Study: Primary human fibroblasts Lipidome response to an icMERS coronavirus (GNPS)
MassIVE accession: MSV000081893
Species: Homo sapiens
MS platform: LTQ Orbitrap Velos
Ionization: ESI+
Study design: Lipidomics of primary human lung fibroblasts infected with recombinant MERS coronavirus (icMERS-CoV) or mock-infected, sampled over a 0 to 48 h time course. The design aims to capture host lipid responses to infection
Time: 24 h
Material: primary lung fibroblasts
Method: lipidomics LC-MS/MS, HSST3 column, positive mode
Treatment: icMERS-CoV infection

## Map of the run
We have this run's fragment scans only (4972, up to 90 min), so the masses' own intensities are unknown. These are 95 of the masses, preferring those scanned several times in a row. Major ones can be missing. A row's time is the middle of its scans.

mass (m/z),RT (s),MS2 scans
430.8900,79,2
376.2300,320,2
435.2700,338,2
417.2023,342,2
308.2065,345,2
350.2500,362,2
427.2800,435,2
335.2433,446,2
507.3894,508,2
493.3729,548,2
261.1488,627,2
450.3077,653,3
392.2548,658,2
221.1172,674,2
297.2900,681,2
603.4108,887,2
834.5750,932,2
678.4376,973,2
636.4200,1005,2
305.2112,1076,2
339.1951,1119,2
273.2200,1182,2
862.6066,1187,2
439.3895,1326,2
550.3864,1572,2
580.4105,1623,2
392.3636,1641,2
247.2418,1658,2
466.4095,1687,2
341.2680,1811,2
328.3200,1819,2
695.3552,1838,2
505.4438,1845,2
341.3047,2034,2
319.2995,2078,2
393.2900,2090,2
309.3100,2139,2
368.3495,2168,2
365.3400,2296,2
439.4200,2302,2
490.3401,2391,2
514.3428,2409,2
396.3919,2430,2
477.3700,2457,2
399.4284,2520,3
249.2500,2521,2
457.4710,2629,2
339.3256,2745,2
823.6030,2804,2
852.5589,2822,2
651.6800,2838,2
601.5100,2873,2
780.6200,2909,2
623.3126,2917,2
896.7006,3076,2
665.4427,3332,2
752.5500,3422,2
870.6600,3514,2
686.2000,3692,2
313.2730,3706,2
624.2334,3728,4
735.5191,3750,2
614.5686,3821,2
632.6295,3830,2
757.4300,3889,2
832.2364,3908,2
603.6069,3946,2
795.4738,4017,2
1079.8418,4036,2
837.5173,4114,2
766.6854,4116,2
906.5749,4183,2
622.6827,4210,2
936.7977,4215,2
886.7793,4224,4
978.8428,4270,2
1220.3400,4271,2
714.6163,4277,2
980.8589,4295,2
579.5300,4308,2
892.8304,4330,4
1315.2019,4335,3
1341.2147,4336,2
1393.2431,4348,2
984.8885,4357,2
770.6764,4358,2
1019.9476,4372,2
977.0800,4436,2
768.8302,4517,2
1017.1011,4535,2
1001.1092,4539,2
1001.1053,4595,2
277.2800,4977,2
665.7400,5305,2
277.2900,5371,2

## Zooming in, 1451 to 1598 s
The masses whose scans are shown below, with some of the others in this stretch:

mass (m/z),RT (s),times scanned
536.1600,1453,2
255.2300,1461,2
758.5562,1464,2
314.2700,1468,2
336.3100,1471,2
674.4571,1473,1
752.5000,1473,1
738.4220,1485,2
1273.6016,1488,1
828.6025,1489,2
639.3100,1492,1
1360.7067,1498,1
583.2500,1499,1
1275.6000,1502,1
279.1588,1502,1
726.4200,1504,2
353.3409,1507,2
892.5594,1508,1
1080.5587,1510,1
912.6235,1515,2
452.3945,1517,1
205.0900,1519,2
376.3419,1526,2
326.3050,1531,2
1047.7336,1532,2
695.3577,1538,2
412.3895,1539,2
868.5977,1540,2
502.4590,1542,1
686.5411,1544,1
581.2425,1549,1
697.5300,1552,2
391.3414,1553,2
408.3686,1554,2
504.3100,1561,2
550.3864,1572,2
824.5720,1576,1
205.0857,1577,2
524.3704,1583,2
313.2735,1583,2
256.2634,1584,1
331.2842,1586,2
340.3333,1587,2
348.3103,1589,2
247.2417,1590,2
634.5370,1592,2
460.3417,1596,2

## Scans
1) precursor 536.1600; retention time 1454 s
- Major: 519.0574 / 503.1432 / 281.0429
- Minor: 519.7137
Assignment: Likely siloxane background ion. This scan alone may not settle the call.

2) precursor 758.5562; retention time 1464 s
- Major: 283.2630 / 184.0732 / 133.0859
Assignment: Likely formula C38H76O13 ([M+NH4]+, ion C38H80NO13+).
Peak assignments: 283.2630 C18H35O2+; 133.0859 C6H13O3+
Ranked candidates for C38H76O13 [M+NH4]+: CCCCCCCCCCCCCCCC(=O)OCCOCCOCCOCCOCCOCCOCCOCCOCCOCCOCCO 60%; something else 40%

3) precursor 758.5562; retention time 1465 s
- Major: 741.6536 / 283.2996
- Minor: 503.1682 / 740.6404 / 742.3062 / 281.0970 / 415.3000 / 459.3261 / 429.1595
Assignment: Composition C38H80NO13+; not identified further. This scan alone may not settle the call. Some main peaks are unassigned, so the spectrum may be mixed.

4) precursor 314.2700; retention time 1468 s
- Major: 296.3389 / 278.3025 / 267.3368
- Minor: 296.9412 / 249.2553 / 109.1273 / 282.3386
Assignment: Ion formula probably C18H36NO3+. This scan alone may not settle the call. Some main peaks are unassigned, so the spectrum may be mixed.

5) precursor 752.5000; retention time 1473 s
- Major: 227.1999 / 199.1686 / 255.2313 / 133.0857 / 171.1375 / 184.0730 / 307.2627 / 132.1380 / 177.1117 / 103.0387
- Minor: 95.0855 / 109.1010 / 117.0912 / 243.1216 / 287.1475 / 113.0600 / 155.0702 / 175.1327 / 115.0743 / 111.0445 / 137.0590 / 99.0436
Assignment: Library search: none. No formula scored well. Small ions: 132.1380 C7H18NO+, 103.0387 C4H7O3+.

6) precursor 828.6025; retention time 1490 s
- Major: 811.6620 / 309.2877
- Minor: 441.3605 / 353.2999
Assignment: Composition C42H86NO14+; not identified further. This scan alone may not settle the call. Some main peaks are unassigned, so the spectrum may be mixed.

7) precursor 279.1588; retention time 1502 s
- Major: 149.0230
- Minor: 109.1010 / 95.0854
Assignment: Dibutyl phthalate, C16H22O4, [M+H]+, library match (level 2). SMILES CCCCOC(=O)c1ccccc1C(=O)OCCCC Stereochemistry is not determined.
Peak assignments: 149.0230 C8H5O3+; 109.1010 C8H13+; 95.0854 C7H11+

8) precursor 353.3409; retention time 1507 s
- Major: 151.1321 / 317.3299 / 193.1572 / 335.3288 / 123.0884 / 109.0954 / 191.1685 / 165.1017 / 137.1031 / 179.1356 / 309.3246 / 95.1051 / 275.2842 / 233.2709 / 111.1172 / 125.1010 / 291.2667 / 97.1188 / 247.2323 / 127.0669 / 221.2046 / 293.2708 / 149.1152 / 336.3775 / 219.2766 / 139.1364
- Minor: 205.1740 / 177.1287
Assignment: Composition C23H45O2+; not identified further. This scan alone may not settle the call. Some main peaks are unassigned, so the spectrum may be mixed.

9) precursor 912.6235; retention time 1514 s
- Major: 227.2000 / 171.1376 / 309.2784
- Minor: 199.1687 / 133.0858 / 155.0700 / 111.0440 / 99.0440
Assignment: Ion formula probably C46H90NO16+.
Peak assignments: 309.2784 C20H37O2+; 227.2000 C14H27O2+; 199.1687 C12H23O2+; 171.1376 C10H19O2+

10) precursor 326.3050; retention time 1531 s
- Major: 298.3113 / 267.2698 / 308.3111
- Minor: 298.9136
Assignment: Composition C20H40NO2+; not identified further.
Peak assignments: 298.3113 C19H40NO+; 267.2698 C18H35O+

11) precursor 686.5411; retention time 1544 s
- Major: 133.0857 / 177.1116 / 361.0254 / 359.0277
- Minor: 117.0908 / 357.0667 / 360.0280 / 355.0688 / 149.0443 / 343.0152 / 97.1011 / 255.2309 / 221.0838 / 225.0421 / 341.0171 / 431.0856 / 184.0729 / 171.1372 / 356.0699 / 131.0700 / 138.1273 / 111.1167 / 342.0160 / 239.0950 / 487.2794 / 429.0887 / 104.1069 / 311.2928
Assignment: Ion formula probably C35H76NO11+.
Peak assignments: 255.2309 C16H31O2+; 177.1116 C8H17O4+; 171.1372 C10H19O2+; 149.0443 C5H9O5+; 133.0857 C6H13O3+; 131.0700 C6H11O3+; 117.0908 C6H13O2+; 97.1011 C7H13+
Ranked candidates for C35H72O11 [M+NH4]+: CCCCCCCCCCCCCCCOCCOCCOCCOCCOCCOCCOCCOCCOCCOCCO 31%; something else 69%

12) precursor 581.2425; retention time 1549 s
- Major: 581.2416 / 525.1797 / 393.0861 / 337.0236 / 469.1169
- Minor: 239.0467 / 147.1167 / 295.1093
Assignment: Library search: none. Tentative formulas, best first: C25H41O15+ 0.47. Precursor loses C4H8 to 525.1797.

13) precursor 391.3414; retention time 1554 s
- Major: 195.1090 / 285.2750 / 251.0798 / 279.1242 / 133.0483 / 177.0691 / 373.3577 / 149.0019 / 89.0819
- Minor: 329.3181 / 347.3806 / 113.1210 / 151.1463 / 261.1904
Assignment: Composition C22H47O5+; not identified further. This scan alone may not settle the call. Some main peaks are unassigned, so the spectrum may be mixed.

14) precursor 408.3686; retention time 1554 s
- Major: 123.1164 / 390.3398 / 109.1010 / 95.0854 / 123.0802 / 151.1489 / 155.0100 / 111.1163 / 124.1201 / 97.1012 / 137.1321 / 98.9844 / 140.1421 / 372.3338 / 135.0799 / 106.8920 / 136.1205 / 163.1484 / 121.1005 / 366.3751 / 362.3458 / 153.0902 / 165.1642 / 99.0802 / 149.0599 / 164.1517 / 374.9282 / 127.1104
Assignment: Composition C22H50NO5+; not identified further. This ion alone may not settle the call.
Peak assignments: 165.1642 C12H21+; 163.1484 C12H19+; 153.0902 C9H13O2+; 151.1489 C11H19+; 137.1321 C10H17+; 135.0799 C9H11O+; 127.1104 C8H15O+; 123.1164 C9H15+; 123.0802 C8H11O+; 121.1005 C9H13+; 111.1163 C8H15+; 109.1010 C8H13+; 99.0802 C6H11O+; 97.1012 C7H13+; 95.0854 C7H11+

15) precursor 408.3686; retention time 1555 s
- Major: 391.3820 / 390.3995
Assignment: Composition C22H50NO5+; not identified further. This ion alone may not settle the call. Some main peaks are unassigned, so the spectrum may be mixed.

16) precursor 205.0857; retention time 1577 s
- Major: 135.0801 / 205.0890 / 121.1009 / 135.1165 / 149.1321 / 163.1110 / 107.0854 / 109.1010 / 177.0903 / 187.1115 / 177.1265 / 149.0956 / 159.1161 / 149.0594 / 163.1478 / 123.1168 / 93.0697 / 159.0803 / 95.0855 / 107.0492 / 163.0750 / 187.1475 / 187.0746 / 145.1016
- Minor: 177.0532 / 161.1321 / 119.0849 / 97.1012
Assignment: Composition C12H13O3+; not identified further.
Peak assignments: 187.0746 C12H11O2+; 177.0903 C11H13O2+; 177.0532 C10H9O3+; 163.0750 C10H11O2+; 159.0803 C11H11O+; 149.0956 C10H13O+; 149.0594 C9H9O2+; 135.0801 C9H11O+; 121.1009 C9H13+; 119.0849 C9H11+; 107.0854 C8H11+; 107.0492 C7H7O+; 93.0697 C7H9+

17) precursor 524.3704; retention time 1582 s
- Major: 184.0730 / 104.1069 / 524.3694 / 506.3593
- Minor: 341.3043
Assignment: Fragments are those of a lysophosphatidylcholine. Mass fits LPC 18:0, C26H54NO7P, as [M+H]+. The spectrum gives chain length, not branching or attachment site.
Peak assignments: 524.3694 C26H55NO7P+ precursor; 506.3593 C26H53NO6P+; 184.0730 C5H15NO4P+; 104.1069 C5H14NO+

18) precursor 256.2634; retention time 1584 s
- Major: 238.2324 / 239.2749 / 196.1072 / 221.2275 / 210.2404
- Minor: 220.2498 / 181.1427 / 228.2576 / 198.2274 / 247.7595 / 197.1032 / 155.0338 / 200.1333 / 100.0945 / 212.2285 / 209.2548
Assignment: Ion formula probably C16H34NO+. This scan alone may not settle the call.

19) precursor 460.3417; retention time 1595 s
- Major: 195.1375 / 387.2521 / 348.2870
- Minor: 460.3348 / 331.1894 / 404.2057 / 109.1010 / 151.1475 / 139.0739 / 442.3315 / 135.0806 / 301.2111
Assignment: Composition C28H46NO4+; not identified further.
Peak assignments: 387.2521 C24H35O4+; 348.2870 C22H38NO2+; 331.1894 C20H27O4+; 195.1375 C12H19O2+; 109.1010 C8H13+

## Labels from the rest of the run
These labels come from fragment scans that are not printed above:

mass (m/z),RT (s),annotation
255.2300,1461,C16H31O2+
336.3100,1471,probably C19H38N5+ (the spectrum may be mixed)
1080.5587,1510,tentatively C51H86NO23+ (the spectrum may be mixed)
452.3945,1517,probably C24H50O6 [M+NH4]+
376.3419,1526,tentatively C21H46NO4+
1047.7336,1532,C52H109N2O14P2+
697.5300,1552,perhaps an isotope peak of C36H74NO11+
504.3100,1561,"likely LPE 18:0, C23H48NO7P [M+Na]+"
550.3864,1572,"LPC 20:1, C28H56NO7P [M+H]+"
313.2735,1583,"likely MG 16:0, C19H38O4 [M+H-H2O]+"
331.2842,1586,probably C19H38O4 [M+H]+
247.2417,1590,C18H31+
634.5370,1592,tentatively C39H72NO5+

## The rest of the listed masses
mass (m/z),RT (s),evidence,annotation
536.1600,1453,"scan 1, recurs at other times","probably a siloxane background ion (perhaps background, or a peak's tail)"
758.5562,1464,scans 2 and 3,probably C38H76O13 [M+NH4]+
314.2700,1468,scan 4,tentatively C18H36NO3+ (the spectrum may be mixed)
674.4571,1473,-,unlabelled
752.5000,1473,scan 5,unlabelled
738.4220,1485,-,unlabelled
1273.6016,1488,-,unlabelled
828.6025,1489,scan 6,probably C42H86NO14+ (the spectrum may be mixed)
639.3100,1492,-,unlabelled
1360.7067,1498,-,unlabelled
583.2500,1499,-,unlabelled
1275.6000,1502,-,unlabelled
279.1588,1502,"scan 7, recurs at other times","putatively Dibutyl phthalate or an isomer, C16H22O4 [M+H]+, usually a lab contaminant (perhaps background, or a peak's tail)"
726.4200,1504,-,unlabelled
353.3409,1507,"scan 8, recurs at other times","probably C23H45O2+ (the spectrum may be mixed) (perhaps background, or a peak's tail)"
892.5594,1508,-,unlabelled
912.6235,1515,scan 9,tentatively C46H90NO16+
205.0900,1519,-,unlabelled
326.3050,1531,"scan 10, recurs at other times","C20H40NO2+ (perhaps background, or a peak's tail)"
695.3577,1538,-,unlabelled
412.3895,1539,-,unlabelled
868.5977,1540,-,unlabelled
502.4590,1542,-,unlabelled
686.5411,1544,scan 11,tentatively C35H76NO11+
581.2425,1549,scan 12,unlabelled
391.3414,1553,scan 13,probably C22H47O5+ (the spectrum may be mixed)
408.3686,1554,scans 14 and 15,probably C22H50NO5+
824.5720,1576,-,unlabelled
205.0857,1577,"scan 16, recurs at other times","C12H13O3+ (perhaps background, or a peak's tail)"
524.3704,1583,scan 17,"LPC 18:0, C26H54NO7P [M+H]+"
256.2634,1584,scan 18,tentatively C16H34NO+
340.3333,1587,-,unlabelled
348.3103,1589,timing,probably [M+NH4]+ of the molecule that gives 331.2842 (C19H38O4)
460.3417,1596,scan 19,C28H46NO4+

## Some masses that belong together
- At 1586 s, 2 masses probably come from one molecule, C19H38O4: 331.2842 [M+H]+ and 348.3103 [M+NH4]+.